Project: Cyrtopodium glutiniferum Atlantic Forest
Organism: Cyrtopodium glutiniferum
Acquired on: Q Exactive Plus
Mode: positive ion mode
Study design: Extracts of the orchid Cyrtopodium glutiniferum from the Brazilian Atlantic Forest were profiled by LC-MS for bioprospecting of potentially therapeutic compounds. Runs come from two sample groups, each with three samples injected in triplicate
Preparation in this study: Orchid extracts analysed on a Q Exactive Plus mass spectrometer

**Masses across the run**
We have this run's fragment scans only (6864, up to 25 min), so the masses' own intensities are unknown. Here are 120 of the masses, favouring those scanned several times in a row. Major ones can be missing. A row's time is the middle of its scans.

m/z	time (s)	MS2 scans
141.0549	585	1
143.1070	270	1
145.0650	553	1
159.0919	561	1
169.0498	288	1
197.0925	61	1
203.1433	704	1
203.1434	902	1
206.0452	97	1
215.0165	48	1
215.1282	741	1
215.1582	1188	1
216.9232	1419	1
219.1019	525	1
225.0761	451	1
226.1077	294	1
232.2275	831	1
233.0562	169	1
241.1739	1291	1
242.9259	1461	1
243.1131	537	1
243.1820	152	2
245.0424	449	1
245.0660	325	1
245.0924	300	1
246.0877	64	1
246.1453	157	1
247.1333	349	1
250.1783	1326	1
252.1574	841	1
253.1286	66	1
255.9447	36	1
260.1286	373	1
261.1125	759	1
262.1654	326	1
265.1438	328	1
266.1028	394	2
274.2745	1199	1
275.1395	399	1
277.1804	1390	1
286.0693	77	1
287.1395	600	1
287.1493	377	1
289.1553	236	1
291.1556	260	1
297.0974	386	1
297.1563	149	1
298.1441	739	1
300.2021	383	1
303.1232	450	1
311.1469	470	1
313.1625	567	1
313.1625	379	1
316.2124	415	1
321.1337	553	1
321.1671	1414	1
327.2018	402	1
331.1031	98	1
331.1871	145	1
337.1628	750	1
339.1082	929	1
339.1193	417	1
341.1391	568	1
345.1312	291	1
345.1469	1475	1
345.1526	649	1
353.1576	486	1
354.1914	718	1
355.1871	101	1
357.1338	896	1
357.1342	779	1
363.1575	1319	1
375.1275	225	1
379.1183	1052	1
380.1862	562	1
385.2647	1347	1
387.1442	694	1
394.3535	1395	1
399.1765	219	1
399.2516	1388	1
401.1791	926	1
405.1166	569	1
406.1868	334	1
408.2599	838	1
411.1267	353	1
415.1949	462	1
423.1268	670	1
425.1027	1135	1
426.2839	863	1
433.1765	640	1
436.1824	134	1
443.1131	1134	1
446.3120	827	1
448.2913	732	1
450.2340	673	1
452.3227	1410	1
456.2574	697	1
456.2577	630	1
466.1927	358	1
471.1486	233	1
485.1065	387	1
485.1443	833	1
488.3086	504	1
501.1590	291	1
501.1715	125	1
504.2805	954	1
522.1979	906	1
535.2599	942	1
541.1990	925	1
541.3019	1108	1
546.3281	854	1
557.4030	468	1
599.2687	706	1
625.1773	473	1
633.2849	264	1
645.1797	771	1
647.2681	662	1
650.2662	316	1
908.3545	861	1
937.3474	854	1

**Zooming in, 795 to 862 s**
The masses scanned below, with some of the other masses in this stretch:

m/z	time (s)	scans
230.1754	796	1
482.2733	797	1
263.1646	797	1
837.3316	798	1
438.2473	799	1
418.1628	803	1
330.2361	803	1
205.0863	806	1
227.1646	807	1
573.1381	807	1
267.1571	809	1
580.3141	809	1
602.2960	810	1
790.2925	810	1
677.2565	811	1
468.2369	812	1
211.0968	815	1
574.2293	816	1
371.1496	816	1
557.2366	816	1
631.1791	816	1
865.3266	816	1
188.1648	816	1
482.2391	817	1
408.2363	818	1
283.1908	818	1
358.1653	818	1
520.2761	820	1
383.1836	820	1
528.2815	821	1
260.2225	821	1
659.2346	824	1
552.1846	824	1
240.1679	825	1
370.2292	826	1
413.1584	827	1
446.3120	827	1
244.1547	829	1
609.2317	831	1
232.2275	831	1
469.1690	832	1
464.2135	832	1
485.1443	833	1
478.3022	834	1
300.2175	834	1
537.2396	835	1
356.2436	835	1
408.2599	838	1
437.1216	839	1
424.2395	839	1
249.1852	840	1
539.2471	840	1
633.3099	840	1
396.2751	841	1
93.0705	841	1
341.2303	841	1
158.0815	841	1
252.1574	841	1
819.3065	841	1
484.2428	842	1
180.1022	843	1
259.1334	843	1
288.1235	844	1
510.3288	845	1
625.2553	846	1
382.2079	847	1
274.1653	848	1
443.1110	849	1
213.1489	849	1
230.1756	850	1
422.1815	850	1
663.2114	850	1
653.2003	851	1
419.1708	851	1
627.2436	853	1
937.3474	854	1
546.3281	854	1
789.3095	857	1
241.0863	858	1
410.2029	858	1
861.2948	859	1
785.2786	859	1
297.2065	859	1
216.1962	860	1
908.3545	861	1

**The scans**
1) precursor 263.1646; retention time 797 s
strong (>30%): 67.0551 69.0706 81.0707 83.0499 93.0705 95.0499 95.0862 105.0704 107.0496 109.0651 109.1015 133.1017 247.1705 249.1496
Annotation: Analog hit: FA 18:3;O2 | [M+H-H2O]+ | delta -30.0470 | -C2H6. Ion formula C16H23O3+. The scaffold is a hypothesis.
Fragment ions: 133.1017: C10H13+ (loss of C6H10O3) | 109.1015: C8H13+ (loss of C8H10O3) | 109.0651: C7H9O+ (loss of C9H14O2) | 107.0496: C7H7O+ (loss of C9H16O2) | 105.0704: C8H9+ (loss of C8H14O3) | 95.0862: C7H11+ (loss of C9H12O3) | 95.0499: C6H7O+ (loss of C10H16O2) | 93.0705: C7H9+ (loss of C9H14O3) | 83.0499: C5H7O+ (loss of C11H16O2) | 81.0707: C6H9+ (loss of C10H14O3) | 69.0706: C5H9+ (loss of C11H14O3) | 67.0551: C5H7+ (loss of C11H16O3)

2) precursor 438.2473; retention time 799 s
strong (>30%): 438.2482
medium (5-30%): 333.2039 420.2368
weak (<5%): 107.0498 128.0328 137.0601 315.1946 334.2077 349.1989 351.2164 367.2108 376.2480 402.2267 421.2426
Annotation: Ion C21H37NNaO7+, likely [M+Na]+ of C21H37NO7; structure open. Confidence 0.99.
Fragment ions: 438.2482: precursor | 420.2368: C21H35NNaO6+ (loss of H2O) | 376.2480: C20H35NNaO4+ (loss of CH2O3) | 367.2108: C18H32NaO6+ (loss of C3H5NO) | 351.2164: C18H32NaO5+ (loss of C3H5NO2) | 315.1946: C18H28NaO3+ (loss of C3H9NO4) | 137.0601: C8H9O2+ | 128.0328: C3H7NNaO3+ | 107.0498: C7H7O+

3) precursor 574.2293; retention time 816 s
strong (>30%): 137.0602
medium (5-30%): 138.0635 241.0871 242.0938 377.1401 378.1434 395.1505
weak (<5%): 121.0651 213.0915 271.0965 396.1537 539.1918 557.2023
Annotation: Tentative composition C29H36NO11+. Confidence 0.51.
Fragment ions: 395.1505: C23H23O6+ (loss of C6H13NO5) | 377.1401: C23H21O5+ (loss of C6H15NO6) | 241.0871: C15H13O3+ | 213.0915: C14H13O2+ | 137.0602: C8H9O2+ | 121.0651: C8H9O+

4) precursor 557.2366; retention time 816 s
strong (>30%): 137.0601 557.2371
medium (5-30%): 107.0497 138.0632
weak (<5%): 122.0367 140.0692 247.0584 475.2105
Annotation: Ion C28H38NaO10+, likely [M+Na]+ of C28H38O10; structure open. Confidence 0.72.
Fragment ions: 557.2371: precursor | 137.0601: C8H9O2+ | 107.0497: C7H7O+

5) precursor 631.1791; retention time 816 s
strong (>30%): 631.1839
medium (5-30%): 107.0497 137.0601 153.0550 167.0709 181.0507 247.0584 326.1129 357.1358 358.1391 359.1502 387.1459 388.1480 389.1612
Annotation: Low-mass fragments fit 153.0550 C8H9O3+, 107.0497 C7H7O+.

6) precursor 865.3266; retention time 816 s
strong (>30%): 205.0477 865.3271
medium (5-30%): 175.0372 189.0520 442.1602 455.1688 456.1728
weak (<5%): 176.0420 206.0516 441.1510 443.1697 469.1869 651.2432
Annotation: Tentative composition C43H54NaO17+. Confidence 0.50.
Candidates for C43H54O17 [M+Na]+, with the chance of each: COc1cc(C(O)C(CO)Oc2c(OC)cc(C(O)C(CO)Oc3c(OC)cc(C4OCC(Cc5cc(OC)c(O)c(OC)c5)C4CO)cc3OC)cc2OC)ccc1O (in silico): 0.14 | something else: 0.86
Fragment ions: 865.3271: precursor | 651.2432: C33H40NaO12+ | 455.1688: C23H28NaO8+ | 443.1697: C22H28NaO8+ | 205.0477: C9H10NaO4+ | 175.0372: C8H8NaO3+

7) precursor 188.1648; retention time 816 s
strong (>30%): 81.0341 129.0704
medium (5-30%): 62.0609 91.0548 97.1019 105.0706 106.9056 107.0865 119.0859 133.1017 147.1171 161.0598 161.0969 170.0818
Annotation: Ion C10H22NO2+, likely [M+H]+ of C10H21NO2; structure open. Some main peaks are unassigned, so the spectrum may be mixed.

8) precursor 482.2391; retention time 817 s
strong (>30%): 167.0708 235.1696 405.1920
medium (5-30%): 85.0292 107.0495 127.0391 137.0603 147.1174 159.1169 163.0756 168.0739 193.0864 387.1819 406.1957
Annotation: Low-mass fragments fit 147.1174 C11H15+, 107.0495 C7H7O+, 85.0292 C4H5O2+.

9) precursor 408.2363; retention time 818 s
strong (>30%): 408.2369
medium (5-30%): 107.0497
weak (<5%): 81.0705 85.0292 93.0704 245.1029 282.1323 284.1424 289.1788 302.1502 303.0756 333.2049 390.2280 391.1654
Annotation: Tentative composition C20H35NNaO6+. Confidence 0.64.
Fragment ions: 408.2369: precursor | 390.2280: C20H33NNaO5+ (loss of H2O) | 333.2049: C18H30NaO4+ (loss of C2H5NO2) | 289.1788: C16H26NaO3+ (loss of C4H9NO3) | 282.1323: C12H21NNaO5+ (loss of C8H14O) | 245.1029: C11H17O6+ (loss of C9H18NNa) | 107.0497: C7H7O+ | 93.0704: C7H9+ | 85.0292: C4H5O2+ | 81.0705: C6H9+

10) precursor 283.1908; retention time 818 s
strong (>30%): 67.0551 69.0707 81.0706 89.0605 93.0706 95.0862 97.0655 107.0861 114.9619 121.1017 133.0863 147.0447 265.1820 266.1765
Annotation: Ion C16H27O4+, likely [M+H]+ of C16H26O4; structure open. Confidence 0.86.
Fragment ions: 265.1820: C16H25O3+ (loss of H2O) | 147.0447: C9H7O2+ | 121.1017: C9H13+ (loss of C7H14O4) | 107.0861: C8H11+ (loss of C8H16O4) | 97.0655: C6H9O+ (loss of C10H18O3) | 95.0862: C7H11+ (loss of C9H16O4) | 93.0706: C7H9+ (loss of C9H18O4) | 81.0706: C6H9+ | 69.0707: C5H9+ | 67.0551: C5H7+

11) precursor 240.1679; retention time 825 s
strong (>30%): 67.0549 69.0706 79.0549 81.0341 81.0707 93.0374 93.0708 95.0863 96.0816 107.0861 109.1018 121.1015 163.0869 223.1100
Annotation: Tentative composition C14H23O3+. What was isolated is the M+1 isotope of that ion. Confidence 0.86.

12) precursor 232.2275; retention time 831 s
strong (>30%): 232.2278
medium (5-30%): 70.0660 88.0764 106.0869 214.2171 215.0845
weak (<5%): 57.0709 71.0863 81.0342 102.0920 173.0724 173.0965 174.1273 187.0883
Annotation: Composition C13H30NO2+; not identified further. Confidence 1.00.
Fragment ions: 232.2278: precursor | 214.2171: C13H28NO+ (loss of H2O) | 71.0863: C5H11+ (loss of C8H19NO2) | 57.0709: C4H9+ (loss of C9H21NO2)

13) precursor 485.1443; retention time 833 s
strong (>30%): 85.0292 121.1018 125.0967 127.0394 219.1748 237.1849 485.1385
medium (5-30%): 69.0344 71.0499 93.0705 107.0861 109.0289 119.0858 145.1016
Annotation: Tentative composition C20H30KO11+. Another ion of the same compound would help confirm this. Confidence 0.64.
Fragment ions: 219.1748: C15H23O+ | 145.1016: C11H13+ | 127.0394: C6H7O3+ | 125.0967: C8H13O+ | 121.1018: C9H13+ | 119.0858: C9H11+ | 109.0289: C6H5O2+ | 107.0861: C8H11+ | 93.0705: C7H9+ | 85.0292: C4H5O2+ | 71.0499: C4H7O+ | 69.0344: C4H5O+

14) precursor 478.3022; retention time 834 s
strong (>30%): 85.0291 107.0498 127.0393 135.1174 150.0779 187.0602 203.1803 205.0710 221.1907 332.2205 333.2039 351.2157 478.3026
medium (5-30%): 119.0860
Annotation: Composition C23H44NO9+; not identified further. Confidence 0.99.
Fragment ions: 478.3026: precursor | 221.1907: C15H25O+ | 205.0710: C8H13O6+ | 203.1803: C15H23+ | 187.0602: C8H11O5+ | 150.0779: C5H12NO4+ | 135.1174: C10H15+ | 127.0393: C6H7O3+ | 119.0860: C9H11+ | 107.0498: C7H7O+ | 85.0291: C4H5O2+

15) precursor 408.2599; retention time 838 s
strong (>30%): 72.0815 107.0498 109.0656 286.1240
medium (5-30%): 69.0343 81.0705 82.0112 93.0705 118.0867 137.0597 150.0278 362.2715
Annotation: Candidate ion formulas, none certain: C19H38NO8+, score 0.73. Under C19H38NO8+: fragments: 137.0597 C8H9O2+, 109.0656 C7H9O+, 107.0498 C7H7O+, 93.0705 C7H9+, 81.0705 C6H9+, 69.0343 C4H5O+.

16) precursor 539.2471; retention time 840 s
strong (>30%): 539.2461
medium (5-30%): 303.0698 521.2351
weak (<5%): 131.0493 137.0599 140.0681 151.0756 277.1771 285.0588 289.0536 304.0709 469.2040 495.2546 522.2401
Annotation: Ion C25H40NaO11+, likely [M+Na]+ of C25H40O11; structure open. Confidence 0.95.
Fragment ions: 539.2461: precursor | 303.0698: C10H16NaO9+ | 289.0536: C9H14NaO9+ | 285.0588: C10H14NaO8+ | 151.0756: C9H11O2+ | 137.0599: C8H9O2+ | 131.0493: C9H7O+

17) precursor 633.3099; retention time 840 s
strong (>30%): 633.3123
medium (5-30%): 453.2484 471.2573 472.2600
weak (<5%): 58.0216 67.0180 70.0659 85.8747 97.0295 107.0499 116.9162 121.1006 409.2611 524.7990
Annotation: Tentative composition C28H50NaO14+.

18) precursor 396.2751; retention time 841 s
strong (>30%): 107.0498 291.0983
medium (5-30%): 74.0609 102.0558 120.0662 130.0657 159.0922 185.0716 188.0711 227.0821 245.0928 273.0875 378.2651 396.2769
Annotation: Ion C22H38NO5+, likely [M+H]+ of C22H37NO5; structure open. Confidence 0.83.
Fragment ions: 396.2769: precursor | 378.2651: C22H36NO4+ (loss of H2O) | 188.0711: C11H10NO2+ | 130.0657: C9H8N+ | 120.0662: C4H10NO3+ | 107.0498: C7H7O+ | 102.0558: C4H8NO2+ | 74.0609: C3H8NO+

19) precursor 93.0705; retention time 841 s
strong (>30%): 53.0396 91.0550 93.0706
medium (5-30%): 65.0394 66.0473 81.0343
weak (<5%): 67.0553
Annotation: Low-mass fragments fit 91.0550 C7H7+. Commonly read as 91.0550 (benzyl or tropylium), though other structures fit.

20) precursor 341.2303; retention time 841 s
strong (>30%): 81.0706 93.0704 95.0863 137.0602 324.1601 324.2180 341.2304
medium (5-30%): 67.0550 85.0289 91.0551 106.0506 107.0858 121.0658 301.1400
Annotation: Tentative composition C17H34NaO5+. Confidence 0.59.
Fragment ions: 341.2304: precursor | 137.0602: C8H9O2+ | 121.0658: C8H9O+ | 107.0858: C8H11+ | 95.0863: C7H11+ | 93.0704: C7H9+ | 91.0551: C7H7+ | 85.0289: C4H5O2+ | 81.0706: C6H9+ | 67.0550: C5H7+

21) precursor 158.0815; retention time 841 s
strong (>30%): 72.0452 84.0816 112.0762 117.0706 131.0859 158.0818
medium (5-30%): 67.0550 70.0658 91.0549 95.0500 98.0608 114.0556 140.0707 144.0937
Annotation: Ion C7H12NO3+, likely [M+H]+ of C7H11NO3; structure open. Confidence 0.75.
Fragment ions: 158.0818: precursor | 140.0707: C7H10NO2+ (loss of H2O) | 114.0556: C5H8NO2+ (loss of C2H4O) | 112.0762: C6H10NO+ (loss of CH2O2) | 98.0608: C5H8NO+ (loss of C2H4O2) | 95.0500: C6H7O+ (loss of CH5NO2) | 84.0816: C5H10N+ (loss of C2H2O3) | 72.0452: C3H6NO+ (loss of C4H6O2) | 70.0658: C4H8N+ (loss of C3H4O3) | 67.0550: C5H7+ (loss of C2H5NO3)

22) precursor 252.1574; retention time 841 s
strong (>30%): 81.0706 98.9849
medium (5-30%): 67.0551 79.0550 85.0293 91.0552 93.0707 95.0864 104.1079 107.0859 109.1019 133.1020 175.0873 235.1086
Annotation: Tentative composition C14H22NO3+. Confidence 0.72.
Fragment ions: 133.1020: C10H13+ (loss of C4H9NO3) | 109.1019: C8H13+ (loss of C6H9NO3) | 107.0859: C8H11+ (loss of C6H11NO3) | 104.1079: C5H14NO+ (loss of C9H8O2) | 95.0864: C7H11+ (loss of C7H11NO3) | 93.0707: C7H9+ (loss of C7H13NO3) | 91.0552: C7H7+ (loss of C7H15NO3) | 85.0293: C4H5O2+ (loss of C10H17NO) | 81.0706: C6H9+ (loss of C8H13NO3) | 79.0550: C6H7+ (loss of C8H15NO3) | 67.0551: C5H7+ (loss of C9H15NO3)

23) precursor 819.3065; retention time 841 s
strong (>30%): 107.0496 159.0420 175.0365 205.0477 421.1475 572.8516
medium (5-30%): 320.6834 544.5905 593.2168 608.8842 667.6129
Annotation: Tentative composition C38H52NaO18+. Another ion of the same compound would help confirm this.

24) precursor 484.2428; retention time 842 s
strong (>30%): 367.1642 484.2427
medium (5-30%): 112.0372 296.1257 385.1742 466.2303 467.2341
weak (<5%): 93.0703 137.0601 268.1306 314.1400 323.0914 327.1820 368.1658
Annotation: Tentative composition C24H35N3NaO6+. Confidence 0.53.
Fragment ions: 484.2427: precursor | 367.1642: C19H24N2NaO4+ (loss of C5H11NO2) | 327.1820: C17H27O6+ (loss of C7H8N3Na) | 323.0914: C17H16NaO5+ (loss of C7H19N3O) | 314.1400: C18H20NO4+ (loss of C6H15N2NaO2) | 296.1257: C13H18N3O5+ (loss of C11H17NaO) | 268.1306: C12H18N3O4+ | 137.0601: C8H9O2+ | 112.0372: C3H7NNaO2+ | 93.0703: C7H9+

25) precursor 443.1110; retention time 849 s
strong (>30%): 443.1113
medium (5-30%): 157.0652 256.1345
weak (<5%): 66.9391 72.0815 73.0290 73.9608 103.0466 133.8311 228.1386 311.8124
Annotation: Ion C21H24KO8+, likely [M+K]+ of C21H24O8; structure open. Another ion of the same compound would help confirm this. Confidence 0.92.
Fragment ions: 443.1113: precursor | 157.0652: C11H9O+ | 73.0290: C3H5O2+

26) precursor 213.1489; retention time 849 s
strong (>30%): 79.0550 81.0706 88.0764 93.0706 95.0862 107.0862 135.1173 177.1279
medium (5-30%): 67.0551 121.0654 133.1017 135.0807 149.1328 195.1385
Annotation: Composition C12H21O3+; not identified further. Confidence 1.00.
Candidates for C12H22O4 [M+H-H2O]+, with the chance of each: Dodecanedioic acid, O=C(O)CCCCCCCCCCC(=O)O: 0.13 | something else: 0.87
Fragment ions: 195.1385: C12H19O2+ (loss of H2O) | 177.1279: C12H17O+ (loss of 2 H2O) | 149.1328: C11H17+ (loss of CH2O2 + H2O) | 135.1173: C10H15+ (loss of C2H6O3) | 135.0807: C9H11O+ | 133.1017: C10H13+ | 107.0862: C8H11+ (loss of C4H10O3) | 95.0862: C7H11+ (loss of C5H10O3) | 93.0706: C7H9+ (loss of C5H12O3) | 81.0706: C6H9+ (loss of C6H12O3) | 79.0550: C6H7+ (loss of C6H14O3) | 67.0551: C5H7+ (loss of C7H14O3)

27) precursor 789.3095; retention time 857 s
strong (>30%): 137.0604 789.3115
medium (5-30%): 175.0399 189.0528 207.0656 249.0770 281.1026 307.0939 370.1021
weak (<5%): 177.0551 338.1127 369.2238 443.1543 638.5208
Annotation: Low-mass fragments fit 137.0604 C8H9O2+.

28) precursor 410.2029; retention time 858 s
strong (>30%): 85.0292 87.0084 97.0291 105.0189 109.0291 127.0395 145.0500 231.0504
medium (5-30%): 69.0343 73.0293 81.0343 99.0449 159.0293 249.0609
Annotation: Ion C17H32NO10+, likely [M+NH4]+ of C17H28O10; structure open. Confidence 0.90.
Candidates for C17H28O10 [M+NH4]+, with the chance of each: CCCCCCCC(=O)OC1OC(COC(=O)CC(=O)O)C(O)C(O)C1O (in silico): 0.19 | something else: 0.81
Fragment ions: 249.0609: C9H13O8+ (loss of C8H19NO2) | 159.0293: C6H7O5+ | 145.0500: C6H9O4+ | 127.0395: C6H7O3+ | 109.0291: C6H5O2+ | 105.0189: C3H5O4+ | 99.0449: C5H7O2+ | 97.0291: C5H5O2+ | 87.0084: C3H3O3+ | 85.0292: C4H5O2+ | 81.0343: C5H5O+ | 73.0293: C3H5O2+ | 69.0343: C4H5O+

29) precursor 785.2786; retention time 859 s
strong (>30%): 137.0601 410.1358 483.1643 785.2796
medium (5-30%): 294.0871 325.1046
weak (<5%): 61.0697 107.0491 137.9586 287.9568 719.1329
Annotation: Ion C41H46NaO14+, likely [M+Na]+ of C41H46O14; structure open. Confidence 0.74.
Fragment ions: 785.2796: precursor | 483.1643: C24H28NaO9+ | 410.1358: C21H23NaO7+• | 294.0871: C16H15NaO4+• | 137.0601: C8H9O2+ | 107.0491: C7H7O+

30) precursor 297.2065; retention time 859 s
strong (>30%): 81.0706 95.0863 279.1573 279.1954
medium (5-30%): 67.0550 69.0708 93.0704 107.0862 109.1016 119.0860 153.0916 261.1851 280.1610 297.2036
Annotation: Tentative composition C17H29O4+. This spectrum alone may not be enough to confirm it. Confidence 0.69.
Fragment ions: 153.0916: C9H13O2+ (loss of C8H16O2) | 119.0860: C9H11+ (loss of C8H18O4) | 109.1016: C8H13+ (loss of C9H16O4) | 107.0862: C8H11+ (loss of C9H18O4) | 95.0863: C7H11+ | 93.0704: C7H9+ | 81.0706: C6H9+ | 69.0708: C5H9+ | 67.0550: C5H7+

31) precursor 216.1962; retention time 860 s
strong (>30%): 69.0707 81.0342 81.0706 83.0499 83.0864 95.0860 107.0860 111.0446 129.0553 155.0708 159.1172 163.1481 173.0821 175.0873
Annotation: Ion C12H26NO2+, likely [M+NH4]+ of C12H22O2; structure open. Confidence 0.79.
Fragment ions: 163.1481: C12H19+ (loss of 2 H2O + NH3) | 107.0860: C8H11+ | 95.0860: C7H11+ | 83.0864: C6H11+ (loss of C6H15NO2) | 83.0499: C5H7O+ | 81.0706: C6H9+ | 81.0342: C5H5O+ | 69.0707: C5H9+ (loss of C7H17NO2)

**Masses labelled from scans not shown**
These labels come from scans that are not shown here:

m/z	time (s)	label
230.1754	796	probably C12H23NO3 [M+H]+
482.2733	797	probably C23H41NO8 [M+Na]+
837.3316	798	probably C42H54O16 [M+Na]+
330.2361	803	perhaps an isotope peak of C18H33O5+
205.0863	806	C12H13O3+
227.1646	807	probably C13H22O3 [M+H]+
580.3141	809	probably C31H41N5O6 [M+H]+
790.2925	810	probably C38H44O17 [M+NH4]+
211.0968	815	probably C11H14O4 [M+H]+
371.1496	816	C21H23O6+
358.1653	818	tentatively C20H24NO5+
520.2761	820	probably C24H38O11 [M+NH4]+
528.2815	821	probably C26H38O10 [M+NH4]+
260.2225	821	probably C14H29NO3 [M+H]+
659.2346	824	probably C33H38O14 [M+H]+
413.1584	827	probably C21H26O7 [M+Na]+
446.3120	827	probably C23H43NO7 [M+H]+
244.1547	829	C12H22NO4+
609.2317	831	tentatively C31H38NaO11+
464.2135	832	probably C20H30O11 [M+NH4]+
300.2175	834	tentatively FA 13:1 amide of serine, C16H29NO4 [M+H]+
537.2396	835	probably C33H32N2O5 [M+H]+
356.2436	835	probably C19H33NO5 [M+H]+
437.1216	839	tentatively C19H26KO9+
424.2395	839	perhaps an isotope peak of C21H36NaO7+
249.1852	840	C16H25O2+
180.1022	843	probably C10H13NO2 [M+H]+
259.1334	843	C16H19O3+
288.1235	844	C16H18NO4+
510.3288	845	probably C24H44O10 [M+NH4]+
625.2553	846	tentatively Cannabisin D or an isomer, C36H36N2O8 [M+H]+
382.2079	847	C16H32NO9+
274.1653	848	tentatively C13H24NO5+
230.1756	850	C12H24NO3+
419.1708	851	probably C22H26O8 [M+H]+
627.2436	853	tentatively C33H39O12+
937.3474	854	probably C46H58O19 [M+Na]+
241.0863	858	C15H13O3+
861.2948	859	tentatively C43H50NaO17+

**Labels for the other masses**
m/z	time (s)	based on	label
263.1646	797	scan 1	C16H23O3+
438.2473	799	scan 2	probably C21H37NO7 [M+Na]+
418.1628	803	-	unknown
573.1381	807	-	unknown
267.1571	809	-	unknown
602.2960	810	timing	probably [M+Na]+ of the molecule that gives 580.3141 (C31H41N5O6)
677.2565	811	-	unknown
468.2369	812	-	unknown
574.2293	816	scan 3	tentatively C29H36NO11+
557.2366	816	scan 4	probably C28H38O10 [M+Na]+
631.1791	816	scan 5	unknown
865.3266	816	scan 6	tentatively C43H54NaO17+
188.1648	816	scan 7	probably C10H21NO2 [M+H]+ (the spectrum may be mixed)
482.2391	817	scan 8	unknown
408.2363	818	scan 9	tentatively C20H35NNaO6+
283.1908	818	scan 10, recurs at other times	probably C16H26O4 [M+H]+ (perhaps background, or a peak's tail)
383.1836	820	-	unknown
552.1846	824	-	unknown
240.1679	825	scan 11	perhaps an isotope peak of C14H23O3+
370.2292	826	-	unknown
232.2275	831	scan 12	C13H30NO2+
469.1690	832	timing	probably [M+Na]+ of the molecule that gives 464.2135 (C20H30O11)
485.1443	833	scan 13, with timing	probably [M+K]+ of the molecule that gives 464.2135 (C20H30O11)
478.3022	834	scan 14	C23H44NO9+
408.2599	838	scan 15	unknown
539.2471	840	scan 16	probably C25H40O11 [M+Na]+
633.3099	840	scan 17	tentatively C28H50NaO14+
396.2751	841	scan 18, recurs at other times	probably C22H37NO5 [M+H]+ (perhaps background, or a peak's tail)
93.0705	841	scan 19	unknown
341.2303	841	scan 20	tentatively C17H34NaO5+
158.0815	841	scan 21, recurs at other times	probably C7H11NO3 [M+H]+ (perhaps background, or a peak's tail)
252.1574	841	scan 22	tentatively C14H22NO3+
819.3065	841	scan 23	tentatively C38H52NaO18+
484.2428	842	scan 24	tentatively C24H35N3NaO6+
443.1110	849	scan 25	probably C21H24O8 [M+K]+
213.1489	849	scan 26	C12H21O3+
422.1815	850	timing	probably [M+NH4]+ of the molecule that gives 443.1110 (C21H24O8)
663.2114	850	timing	probably [M+K]+ of the molecule that gives 625.2553 (tentatively Cannabisin D or an isomer)
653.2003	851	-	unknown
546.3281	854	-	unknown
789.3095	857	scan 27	unknown
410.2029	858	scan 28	probably C17H28O10 [M+NH4]+
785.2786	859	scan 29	probably C41H46O14 [M+Na]+
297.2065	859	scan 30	tentatively C17H29O4+
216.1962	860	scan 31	probably C12H22O2 [M+NH4]+
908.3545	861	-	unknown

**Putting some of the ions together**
- At 809 s, 2 masses probably come from one molecule, C31H41N5O6: 580.3141 [M+H]+ and 602.2960 [M+Na]+.
- At 832 s, 3 masses probably come from one molecule, C20H30O11: 464.2135 [M+NH4]+, 469.1690 [M+Na]+ and 485.1443 [M+K]+.
- At 846 s, 2 masses probably come from one molecule, tentatively Cannabisin D or an isomer (C36H36N2O8): 625.2553 [M+H]+ and 663.2114 [M+K]+.
- At 849 s, 2 masses probably come from one molecule, C21H24O8: 443.1110 [M+K]+ and 422.1815 [M+NH4]+.